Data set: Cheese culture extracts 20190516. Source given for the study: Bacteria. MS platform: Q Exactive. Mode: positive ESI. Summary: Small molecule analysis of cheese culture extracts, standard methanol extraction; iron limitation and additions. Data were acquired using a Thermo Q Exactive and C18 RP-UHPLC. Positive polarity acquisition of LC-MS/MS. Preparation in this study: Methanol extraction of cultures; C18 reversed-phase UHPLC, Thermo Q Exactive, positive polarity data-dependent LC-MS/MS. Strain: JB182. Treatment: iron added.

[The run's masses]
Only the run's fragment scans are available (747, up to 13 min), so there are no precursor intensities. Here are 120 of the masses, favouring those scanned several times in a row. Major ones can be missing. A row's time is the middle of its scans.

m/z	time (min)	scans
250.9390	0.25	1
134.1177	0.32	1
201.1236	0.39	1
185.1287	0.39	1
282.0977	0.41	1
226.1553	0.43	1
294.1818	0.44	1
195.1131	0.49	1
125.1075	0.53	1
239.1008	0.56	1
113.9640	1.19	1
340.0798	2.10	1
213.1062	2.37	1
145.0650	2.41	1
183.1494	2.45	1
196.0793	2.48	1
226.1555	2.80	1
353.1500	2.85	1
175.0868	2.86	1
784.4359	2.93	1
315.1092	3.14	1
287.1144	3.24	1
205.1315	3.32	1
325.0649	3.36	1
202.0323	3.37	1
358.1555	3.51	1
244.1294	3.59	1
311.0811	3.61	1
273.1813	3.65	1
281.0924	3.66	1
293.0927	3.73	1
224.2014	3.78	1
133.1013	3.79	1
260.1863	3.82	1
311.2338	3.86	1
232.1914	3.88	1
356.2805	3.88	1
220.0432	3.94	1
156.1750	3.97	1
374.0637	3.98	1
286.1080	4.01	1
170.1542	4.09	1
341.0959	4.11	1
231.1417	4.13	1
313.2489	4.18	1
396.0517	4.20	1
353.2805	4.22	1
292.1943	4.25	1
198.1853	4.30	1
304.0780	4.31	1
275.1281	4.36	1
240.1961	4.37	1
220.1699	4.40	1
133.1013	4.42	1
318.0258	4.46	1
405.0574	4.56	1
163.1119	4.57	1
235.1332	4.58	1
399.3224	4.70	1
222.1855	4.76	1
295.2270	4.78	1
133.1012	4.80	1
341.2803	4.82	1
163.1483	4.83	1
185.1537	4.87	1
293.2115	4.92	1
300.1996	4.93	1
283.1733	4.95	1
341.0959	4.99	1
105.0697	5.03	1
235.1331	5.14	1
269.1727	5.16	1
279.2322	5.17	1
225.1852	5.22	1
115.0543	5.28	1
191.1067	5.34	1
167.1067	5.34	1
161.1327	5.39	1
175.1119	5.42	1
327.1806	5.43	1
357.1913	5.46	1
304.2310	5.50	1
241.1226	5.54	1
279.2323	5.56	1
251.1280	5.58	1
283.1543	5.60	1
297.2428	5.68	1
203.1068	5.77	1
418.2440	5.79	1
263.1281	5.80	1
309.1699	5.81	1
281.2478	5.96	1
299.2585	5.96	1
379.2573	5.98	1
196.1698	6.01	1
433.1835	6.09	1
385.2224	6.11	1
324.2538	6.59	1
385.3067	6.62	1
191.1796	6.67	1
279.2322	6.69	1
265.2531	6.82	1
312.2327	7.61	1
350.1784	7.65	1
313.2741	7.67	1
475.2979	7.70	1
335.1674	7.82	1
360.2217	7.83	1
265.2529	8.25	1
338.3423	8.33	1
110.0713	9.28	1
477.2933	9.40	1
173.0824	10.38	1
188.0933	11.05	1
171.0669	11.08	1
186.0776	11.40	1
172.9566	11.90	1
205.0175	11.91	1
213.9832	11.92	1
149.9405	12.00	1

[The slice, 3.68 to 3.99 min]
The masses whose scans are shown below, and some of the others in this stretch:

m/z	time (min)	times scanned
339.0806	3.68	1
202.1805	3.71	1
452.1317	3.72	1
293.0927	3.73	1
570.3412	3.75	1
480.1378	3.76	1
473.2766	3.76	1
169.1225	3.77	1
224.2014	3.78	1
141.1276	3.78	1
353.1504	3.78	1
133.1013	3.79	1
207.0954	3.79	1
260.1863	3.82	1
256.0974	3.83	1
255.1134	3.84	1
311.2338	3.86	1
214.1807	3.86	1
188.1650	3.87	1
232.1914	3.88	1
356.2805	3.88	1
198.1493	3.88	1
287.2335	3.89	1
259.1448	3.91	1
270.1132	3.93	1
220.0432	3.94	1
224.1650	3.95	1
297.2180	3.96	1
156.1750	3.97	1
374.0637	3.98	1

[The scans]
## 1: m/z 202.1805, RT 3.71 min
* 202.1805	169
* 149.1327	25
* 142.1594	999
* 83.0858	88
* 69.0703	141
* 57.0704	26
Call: Likely formula C11H23NO2 ([M+H]+, ion C11H24NO2+).
Annotated peaks: 202.1805: precursor; 142.1594: C9H20N+ (C2H4O2 lost); 83.0858: C6H11+; 69.0703: C5H9+

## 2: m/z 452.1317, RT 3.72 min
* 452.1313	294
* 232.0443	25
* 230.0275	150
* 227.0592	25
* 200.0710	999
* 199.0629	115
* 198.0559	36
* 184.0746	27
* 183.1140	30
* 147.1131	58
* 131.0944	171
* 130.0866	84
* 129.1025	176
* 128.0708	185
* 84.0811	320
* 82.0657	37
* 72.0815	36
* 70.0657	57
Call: Low-mass fragments fit 147.1131 C6H15N2O2+, 130.0866 C6H12NO2+, 129.1025 C6H13N2O+, 128.0708 C6H10NO2+, 84.0811 C5H10N+, 70.0657 C4H8N+.

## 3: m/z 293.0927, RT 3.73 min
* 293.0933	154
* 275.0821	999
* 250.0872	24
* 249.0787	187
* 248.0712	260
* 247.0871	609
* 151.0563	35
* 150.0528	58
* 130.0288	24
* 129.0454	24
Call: Likely formula C17H12N2O3 ([M+H]+, ion C17H13N2O3+).
Annotated peaks: 293.0933: precursor; 275.0821: C17H11N2O2+ (H2O lost); 249.0787: C16H11NO2+•; 248.0712: C16H10NO2+ (CH3NO lost); 247.0871: C16H11N2O+ (CH2O2 lost)

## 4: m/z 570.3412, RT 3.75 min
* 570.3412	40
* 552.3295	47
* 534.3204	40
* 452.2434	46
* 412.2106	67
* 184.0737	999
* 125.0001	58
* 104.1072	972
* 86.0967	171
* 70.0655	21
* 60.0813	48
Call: Tentatively the lipid LPC 18:1;O3 (C26H52NO10P, [M+H]+).
Annotated peaks: 570.3412: precursor; 552.3295: C26H51NO9P+ (H2O lost); 412.2106: C17H35NO8P+; 184.0737: C5H15NO4P+; 125.0001: C2H6O4P+; 104.1072: C5H14NO+; 86.0967: C5H12N+; 60.0813: C3H10N+

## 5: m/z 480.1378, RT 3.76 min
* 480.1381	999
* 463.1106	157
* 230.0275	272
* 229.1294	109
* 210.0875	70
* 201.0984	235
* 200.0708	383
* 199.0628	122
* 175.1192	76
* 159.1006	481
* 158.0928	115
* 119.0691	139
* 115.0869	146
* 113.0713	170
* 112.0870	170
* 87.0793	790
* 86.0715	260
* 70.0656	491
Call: Mass differences fit NH3 to 463.1106. Low-mass fragments fit 158.0928 C6H12N3O2+, 115.0869 C5H11N2O+, 113.0713 C5H9N2O+, 112.0870 C5H10N3+, 86.0715 C3H8N3+, 70.0656 C4H8N+. Ranked ion formulas (unconfirmed): C20H26N5O5S2+ 0.31.

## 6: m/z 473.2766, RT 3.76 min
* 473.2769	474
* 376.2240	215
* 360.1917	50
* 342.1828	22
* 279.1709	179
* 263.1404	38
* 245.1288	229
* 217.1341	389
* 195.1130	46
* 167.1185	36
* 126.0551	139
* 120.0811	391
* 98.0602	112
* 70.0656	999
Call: Likely formula C25H36N4O5 ([M+H]+, ion C25H37N4O5+). Likely class: Polypeptides.
Ranked candidates for C25H36N4O5 [M+H]+: CC(C)CC(NC(=O)C(Cc1ccccc1)NC(=O)C1CCCN1C(=O)C1CCCN1)C(=O)O (in silico) 0.16; CCC(C)C(NC(=O)C(Cc1ccccc1)NC(=O)C1CCCN1C(=O)C1CCCN1)C(=O)O (in silico) 0.07; none of these 0.77
Annotated peaks: 473.2769: precursor; 376.2240: C20H30N3O4+ (C5H7NO lost); 360.1917: C19H26N3O4+; 279.1709: C15H23N2O3+; 245.1288: C14H17N2O2+; 217.1341: C13H17N2O+; 195.1130: C10H15N2O2+; 126.0551: C6H8NO2+; 120.0811: C8H10N+; 98.0602: C5H8NO+; 70.0656: C4H8N+

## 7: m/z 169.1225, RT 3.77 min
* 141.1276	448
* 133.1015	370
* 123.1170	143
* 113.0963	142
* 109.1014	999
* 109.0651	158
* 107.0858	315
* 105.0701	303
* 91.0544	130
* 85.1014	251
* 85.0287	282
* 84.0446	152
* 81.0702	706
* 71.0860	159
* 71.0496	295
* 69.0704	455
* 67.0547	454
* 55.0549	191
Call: The ion is C10H17O2+.
Annotated peaks: 141.1276: C9H17O+ (CO lost); 133.1015: C10H13+ (2 H2O lost); 123.1170: C9H15+ (CH2O2 lost); 113.0963: C7H13O+ (C3H4O lost); 109.1014: C8H13+ (C2H4O2 lost); 109.0651: C7H9O+ (C3H8O lost); 107.0858: C8H11+ (C2H6O2 lost); 105.0701: C8H9+; 91.0544: C7H7+; 85.1014: C6H13+ (C4H4O2 lost); 85.0287: C4H5O2+ (C6H12 lost); 81.0702: C6H9+ (C4H8O2 lost); 71.0860: C5H11+ (C5H6O2 lost); 71.0496: C4H7O+ (C6H10O lost); 69.0704: C5H9+; 67.0547: C5H7+; 55.0549: C4H7+

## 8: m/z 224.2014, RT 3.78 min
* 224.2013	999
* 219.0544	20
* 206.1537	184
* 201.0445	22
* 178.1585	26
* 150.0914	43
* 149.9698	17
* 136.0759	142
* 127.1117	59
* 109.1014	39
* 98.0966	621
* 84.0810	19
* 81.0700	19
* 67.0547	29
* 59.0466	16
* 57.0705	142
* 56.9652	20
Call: Likely formula C14H25NO ([M+H]+, ion C14H26NO+).
Annotated peaks: 224.2013: precursor; 178.1585: C12H20N+ (C2H6O lost); 127.1117: C8H15O+ (C6H11N lost); 109.1014: C8H13+; 98.0966: C6H12N+; 67.0547: C5H7+; 57.0705: C4H9+

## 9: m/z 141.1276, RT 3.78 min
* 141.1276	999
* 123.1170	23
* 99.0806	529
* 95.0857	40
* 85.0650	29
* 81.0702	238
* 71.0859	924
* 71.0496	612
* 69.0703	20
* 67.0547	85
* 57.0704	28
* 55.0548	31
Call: The ion is C9H17O+.
Annotated peaks: 141.1276: precursor; 99.0806: C6H11O+ (C3H6 lost); 95.0857: C7H11+ (C2H6O lost); 81.0702: C6H9+ (C3H8O lost); 71.0859: C5H11+ (C4H6O lost); 71.0496: C4H7O+ (C5H10 lost); 67.0547: C5H7+ (C4H10O lost)

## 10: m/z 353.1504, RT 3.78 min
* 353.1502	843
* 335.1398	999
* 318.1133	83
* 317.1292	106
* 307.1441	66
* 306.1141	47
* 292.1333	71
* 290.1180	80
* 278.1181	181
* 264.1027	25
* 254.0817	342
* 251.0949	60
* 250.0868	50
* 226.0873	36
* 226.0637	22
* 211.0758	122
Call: The ion is C20H21N2O4+.
Annotated peaks: 353.1502: precursor; 335.1398: C20H19N2O3+ (H2O lost); 318.1133: C20H16NO3+ (H2O + NH3 lost); 317.1292: C20H17N2O2+ (2 H2O lost); 307.1441: C19H19N2O2+ (CH2O2 lost); 292.1333: C19H18NO2+ (CH3NO2 lost); 290.1180: C19H16NO2+ (CH5NO2 lost); 278.1181: C18H16NO2+ (C2H5NO2 lost); 254.0817: C15H12NO3+ (C5H9NO lost); 250.0868: C16H12NO2+; 211.0758: C14H11O2+

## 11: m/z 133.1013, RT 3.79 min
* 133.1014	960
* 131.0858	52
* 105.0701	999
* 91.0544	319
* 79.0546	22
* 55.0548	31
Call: The ion is C10H13+.
Annotated peaks: 133.1014: precursor; 105.0701: C8H9+ (C2H4 lost); 91.0544: C7H7+ (C3H6 lost)

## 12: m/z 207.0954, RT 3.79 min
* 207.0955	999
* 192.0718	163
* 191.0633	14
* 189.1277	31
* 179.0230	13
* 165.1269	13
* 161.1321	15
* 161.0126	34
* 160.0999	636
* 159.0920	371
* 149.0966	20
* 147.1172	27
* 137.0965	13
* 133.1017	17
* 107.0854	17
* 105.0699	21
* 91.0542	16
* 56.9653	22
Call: Likely formula C11H14N2S ([M+H]+, ion C11H15N2S+).
Annotated peaks: 207.0955: precursor; 192.0718: C10H12N2S+•; 160.0999: C10H12N2+•; 159.0920: C10H11N2+ (CH4S lost); 147.1172: C11H15+ (N2S lost)

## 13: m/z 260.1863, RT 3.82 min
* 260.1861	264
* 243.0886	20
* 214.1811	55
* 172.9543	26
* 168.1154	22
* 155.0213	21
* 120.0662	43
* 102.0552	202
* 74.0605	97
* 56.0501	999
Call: The ion is C13H26NO4+. Likely class: Carboxylic acids and derivatives.
Annotated peaks: 260.1861: precursor; 214.1811: C12H24NO2+ (CH2O2 lost); 120.0662: C4H10NO3+; 102.0552: C4H8NO2+; 74.0605: C3H8NO+; 56.0501: C3H6N+

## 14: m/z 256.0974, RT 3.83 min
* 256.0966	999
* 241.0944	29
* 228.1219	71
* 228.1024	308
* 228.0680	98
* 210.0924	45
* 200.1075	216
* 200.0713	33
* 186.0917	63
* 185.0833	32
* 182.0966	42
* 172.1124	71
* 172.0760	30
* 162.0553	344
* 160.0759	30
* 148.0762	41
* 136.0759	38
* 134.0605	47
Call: The ion is C15H14NO3+.
Annotated peaks: 256.0966: precursor; 228.1024: C14H14NO2+ (CO lost); 210.0924: C14H12NO+ (CH2O2 lost); 200.1075: C13H14NO+ (C2O2 lost); 200.0713: C12H10NO2+ (C3H4O lost); 186.0917: C12H12NO+ (C3H2O2 lost); 182.0966: C13H12N+ (C2H2O3 lost); 172.1124: C12H14N+ (C3O3 lost); 172.0760: C11H10NO+ (C4H4O2 lost); 162.0553: C9H8NO2+ (C6H6O lost); 160.0759: C10H10NO+ (C5H4O2 lost); 148.0762: C9H10NO+; 136.0759: C8H10NO+; 134.0605: C8H8NO+

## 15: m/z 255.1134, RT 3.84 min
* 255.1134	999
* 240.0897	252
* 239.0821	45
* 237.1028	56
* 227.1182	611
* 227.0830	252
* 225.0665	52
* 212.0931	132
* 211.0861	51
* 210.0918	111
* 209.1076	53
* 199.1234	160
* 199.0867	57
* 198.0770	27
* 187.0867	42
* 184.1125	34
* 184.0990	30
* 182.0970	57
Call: Likely formula C15H14N2O2 ([M+H]+, ion C15H15N2O2+).
Annotated peaks: 255.1134: precursor; 240.0897: C14H12N2O2+•; 239.0821: C14H11N2O2+ (CH4 lost); 237.1028: C15H13N2O+ (H2O lost); 227.1182: C14H15N2O+ (CO lost); 225.0665: C13H9N2O2+ (C2H6 lost); 211.0861: C13H11N2O+ (C2H4O lost); 210.0918: C14H12NO+ (CH3NO lost); 209.1076: C14H13N2+ (CH2O2 lost); 199.1234: C13H15N2+ (C2O2 lost); 199.0867: C12H11N2O+ (C3H4O lost); 187.0867: C11H11N2O+ (C4H4O lost); 184.1125: C13H14N+ (C2HNO2 lost); 182.0970: C13H12N+ (C2H3NO2 lost)

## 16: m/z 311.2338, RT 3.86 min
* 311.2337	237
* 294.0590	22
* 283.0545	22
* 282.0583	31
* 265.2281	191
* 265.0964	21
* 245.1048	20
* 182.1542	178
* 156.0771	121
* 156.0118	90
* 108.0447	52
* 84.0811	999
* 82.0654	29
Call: The ion is C17H31N2O3+.
Annotated peaks: 311.2337: precursor; 265.2281: C16H29N2O+ (CH2O2 lost); 182.1542: C11H20NO+; 108.0447: C6H6NO+; 84.0811: C5H10N+

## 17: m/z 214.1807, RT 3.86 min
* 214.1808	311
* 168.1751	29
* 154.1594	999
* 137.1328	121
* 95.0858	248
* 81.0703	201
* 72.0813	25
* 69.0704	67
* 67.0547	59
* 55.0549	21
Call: Likely formula C12H23NO2 ([M+H]+, ion C12H24NO2+).
Ranked candidates for C12H23NO2 [M+H]+: 3-aminododec-6-enoic acid, CCCCCC=CCCC(N)CC(=O)O 0.32; none of these 0.68
Annotated peaks: 214.1808: precursor; 154.1594: C10H20N+ (C2H4O2 lost); 137.1328: C10H17+ (C2H7NO2 lost); 95.0858: C7H11+; 81.0703: C6H9+; 69.0704: C5H9+; 67.0547: C5H7+

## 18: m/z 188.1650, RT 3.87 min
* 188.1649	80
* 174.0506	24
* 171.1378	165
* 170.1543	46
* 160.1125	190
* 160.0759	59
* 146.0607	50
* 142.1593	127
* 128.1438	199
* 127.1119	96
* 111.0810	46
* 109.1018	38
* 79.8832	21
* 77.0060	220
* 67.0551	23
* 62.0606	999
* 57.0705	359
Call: Likely formula C10H21NO2 ([M+H]+, ion C10H22NO2+).
Ranked candidates for C10H21NO2 [M+H]+: NAE 8:0, CCCCCCCC(=O)NCCO 0.53; 2-aminoethyl octanoate, CCCCCCCC(=O)OCCN (in silico) 0.03; none of these 0.44
Annotated peaks: 188.1649: precursor; 171.1378: C10H19O2+ (NH3 lost); 170.1543: C10H20NO+ (H2O lost); 142.1593: C9H20N+ (CH2O2 lost); 128.1438: C8H18N+ (C2H4O2 lost); 127.1119: C8H15O+ (C2H7NO lost); 111.0810: C7H11O+; 62.0606: C2H8NO+; 57.0705: C4H9+

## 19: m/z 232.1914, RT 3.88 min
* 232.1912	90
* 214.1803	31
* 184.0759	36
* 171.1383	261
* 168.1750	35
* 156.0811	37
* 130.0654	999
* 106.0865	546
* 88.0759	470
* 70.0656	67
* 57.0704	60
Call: The ion is C12H26NO3+. Likely class: Fatty Acyls.
Annotated peaks: 232.1912: precursor; 171.1383: C10H19O2+ (C2H7NO lost); 106.0865: C4H12NO2+; 88.0759: C4H10NO+; 70.0656: C4H8N+; 57.0704: C4H9+

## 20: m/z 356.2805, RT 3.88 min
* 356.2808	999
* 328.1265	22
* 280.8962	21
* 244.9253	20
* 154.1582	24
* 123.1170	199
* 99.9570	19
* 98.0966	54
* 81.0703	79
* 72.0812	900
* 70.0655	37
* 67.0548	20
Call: Likely formula C20H37NO4 ([M+H]+, ion C20H38NO4+). Likely class: Fatty Acyls.
Ranked candidates for C20H37NO4 [M+H]+: CN1C(C)(C)CC(OC(=O)CCCCCCCCC(=O)O)CC1(C)C 0.48; CN1CCC(OC(=O)CCCCCCCCC(=O)O)C(C)(C)C1(C)C 0.10; CN1CC(C)(C)C(OC(=O)CCCCCCCCC(=O)O)CC1(C)C 0.04; none of these 0.38
Annotated peaks: 356.2808: precursor; 123.1170: C9H15+; 98.0966: C6H12N+; 81.0703: C6H9+; 72.0812: C4H10N+; 70.0655: C4H8N+

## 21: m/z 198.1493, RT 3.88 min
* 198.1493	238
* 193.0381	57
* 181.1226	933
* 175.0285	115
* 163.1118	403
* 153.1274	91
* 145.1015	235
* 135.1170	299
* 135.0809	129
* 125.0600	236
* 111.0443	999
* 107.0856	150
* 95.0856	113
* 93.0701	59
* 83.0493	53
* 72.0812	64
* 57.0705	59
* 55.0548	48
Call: The ion is C11H20NO2+.
Annotated peaks: 198.1493: precursor; 181.1226: C11H17O2+ (NH3 lost); 163.1118: C11H15O+ (H2O + NH3 lost); 153.1274: C10H17O+ (CH3NO lost); 145.1015: C11H13+ (2 H2O + NH3 lost); 135.1170: C10H15+ (CH5NO2 lost); 135.0809: C9H11O+; 125.0600: C7H9O2+ (C4H11N lost); 111.0443: C6H7O2+ (C5H13N lost); 107.0856: C8H11+ (C3H9NO2 lost); 95.0856: C7H11+; 93.0701: C7H9+; 83.0493: C5H7O+; 72.0812: C4H10N+; 57.0705: C4H9+; 55.0548: C4H7+

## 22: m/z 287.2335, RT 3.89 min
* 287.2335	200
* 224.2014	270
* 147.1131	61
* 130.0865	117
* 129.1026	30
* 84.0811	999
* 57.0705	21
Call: Likely formula C15H30N2O3 ([M+H]+, ion C15H31N2O3+). Likely class: Carboxylic acids and derivatives.
Ranked candidates for C15H30N2O3 [M+H]+: 2-amino-6-(nonanoylamino)hexanoic acid, CCCCCCCCC(=O)NCCCCC(N)C(=O)O (in silico) 0.10; CC(C)CCCCCC(=O)NC(CCCCN)C(=O)O (in silico) 0.06; Lys-C9:0, CCCCCCCCC(=O)NC(CCCCN)C(=O)O (in silico) 0.04; none of these 0.80
Annotated peaks: 287.2335: precursor; 224.2014: C14H26NO+ (CH5NO2 lost); 147.1131: C6H15N2O2+; 130.0865: C6H12NO2+; 84.0811: C5H10N+

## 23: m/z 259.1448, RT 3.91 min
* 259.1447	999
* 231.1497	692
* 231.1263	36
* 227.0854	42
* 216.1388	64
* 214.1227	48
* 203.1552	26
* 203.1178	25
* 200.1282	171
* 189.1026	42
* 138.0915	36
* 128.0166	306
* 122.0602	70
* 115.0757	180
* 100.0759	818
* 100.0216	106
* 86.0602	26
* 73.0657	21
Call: Best ion formula, uncertain: C15H19N2O2+. A better scan would help confirm this.
Annotated peaks: 259.1447: precursor; 231.1497: C14H19N2O+ (CO lost); 216.1388: C14H18NO+ (HNCO lost); 214.1227: C14H16NO+ (CH3NO lost); 189.1026: C11H13N2O+ (C4H6O lost); 138.0915: C8H12NO+; 122.0602: C7H8NO+; 115.0757: C6H11O2+; 100.0759: C5H10NO+

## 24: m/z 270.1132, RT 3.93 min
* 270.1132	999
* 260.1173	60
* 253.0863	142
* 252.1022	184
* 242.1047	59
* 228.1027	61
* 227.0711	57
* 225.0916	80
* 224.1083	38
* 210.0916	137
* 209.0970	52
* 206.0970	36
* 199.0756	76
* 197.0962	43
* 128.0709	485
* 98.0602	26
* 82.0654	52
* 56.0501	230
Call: The ion is C16H16NO3+.
Annotated peaks: 270.1132: precursor; 253.0863: C16H13O3+ (NH3 lost); 252.1022: C16H14NO2+ (H2O lost); 228.1027: C14H14NO2+ (C2H2O lost); 227.0711: C14H11O3+ (C2H5N lost); 225.0916: C15H13O2+ (CH3NO lost); 224.1083: C15H14NO+ (CH2O2 lost); 210.0916: C14H12NO+ (C2H4O2 lost); 209.0970: C15H13O+ (CH3NO2 lost); 206.0970: C15H12N+ (CH2O2 + H2O lost); 199.0756: C13H11O2+ (C3H5NO lost); 197.0962: C14H13O+ (C2H3NO2 lost); 128.0709: C6H10NO2+; 98.0602: C5H8NO+; 82.0654: C5H8N+; 56.0501: C3H6N+

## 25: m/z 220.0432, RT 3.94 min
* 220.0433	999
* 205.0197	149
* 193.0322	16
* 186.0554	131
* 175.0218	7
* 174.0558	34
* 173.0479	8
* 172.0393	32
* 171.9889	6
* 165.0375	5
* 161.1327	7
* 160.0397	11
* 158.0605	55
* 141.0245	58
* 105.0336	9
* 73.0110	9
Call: Reads as metal adduct ion.

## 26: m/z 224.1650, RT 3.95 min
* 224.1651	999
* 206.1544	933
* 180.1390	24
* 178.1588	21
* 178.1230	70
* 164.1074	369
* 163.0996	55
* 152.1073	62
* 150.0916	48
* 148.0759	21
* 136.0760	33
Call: Likely formula C13H21NO2 ([M+H]+, ion C13H22NO2+).
Annotated peaks: 224.1651: precursor; 206.1544: C13H20NO+ (H2O lost); 178.1230: C11H16NO+ (C2H6O lost); 164.1074: C10H14NO+ (C3H8O lost); 152.1073: C9H14NO+ (C4H8O lost); 150.0916: C9H12NO+ (C4H10O lost)

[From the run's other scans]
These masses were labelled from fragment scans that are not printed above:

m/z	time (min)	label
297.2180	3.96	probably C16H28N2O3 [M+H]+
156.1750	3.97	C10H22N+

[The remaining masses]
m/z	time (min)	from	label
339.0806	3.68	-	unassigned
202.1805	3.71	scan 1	probably C11H23NO2 [M+H]+
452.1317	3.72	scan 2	unassigned
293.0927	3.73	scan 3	probably C17H12N2O3 [M+H]+
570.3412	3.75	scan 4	tentatively LPC 18:1;O3, C26H52NO10P [M+H]+
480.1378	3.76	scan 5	unassigned
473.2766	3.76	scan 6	probably C25H36N4O5 [M+H]+
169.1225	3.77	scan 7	C10H17O2+
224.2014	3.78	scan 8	probably C14H25NO [M+H]+
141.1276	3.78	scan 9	C9H17O+
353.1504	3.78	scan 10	C20H21N2O4+
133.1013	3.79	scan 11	C10H13+
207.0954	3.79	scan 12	probably C11H14N2S [M+H]+
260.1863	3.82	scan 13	C13H26NO4+
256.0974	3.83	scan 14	C15H14NO3+
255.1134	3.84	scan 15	probably C15H14N2O2 [M+H]+
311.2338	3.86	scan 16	C17H31N2O3+
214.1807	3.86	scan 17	probably C12H23NO2 [M+H]+
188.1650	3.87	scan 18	probably C10H21NO2 [M+H]+
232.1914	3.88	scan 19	C12H26NO3+
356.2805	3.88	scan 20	probably C20H37NO4 [M+H]+
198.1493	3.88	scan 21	C11H20NO2+
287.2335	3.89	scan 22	probably C15H30N2O3 [M+H]+
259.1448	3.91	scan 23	tentatively C15H19N2O2+
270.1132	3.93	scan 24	C16H16NO3+
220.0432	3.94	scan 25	probably a metal adduct ion
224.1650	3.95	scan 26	probably C13H21NO2 [M+H]+
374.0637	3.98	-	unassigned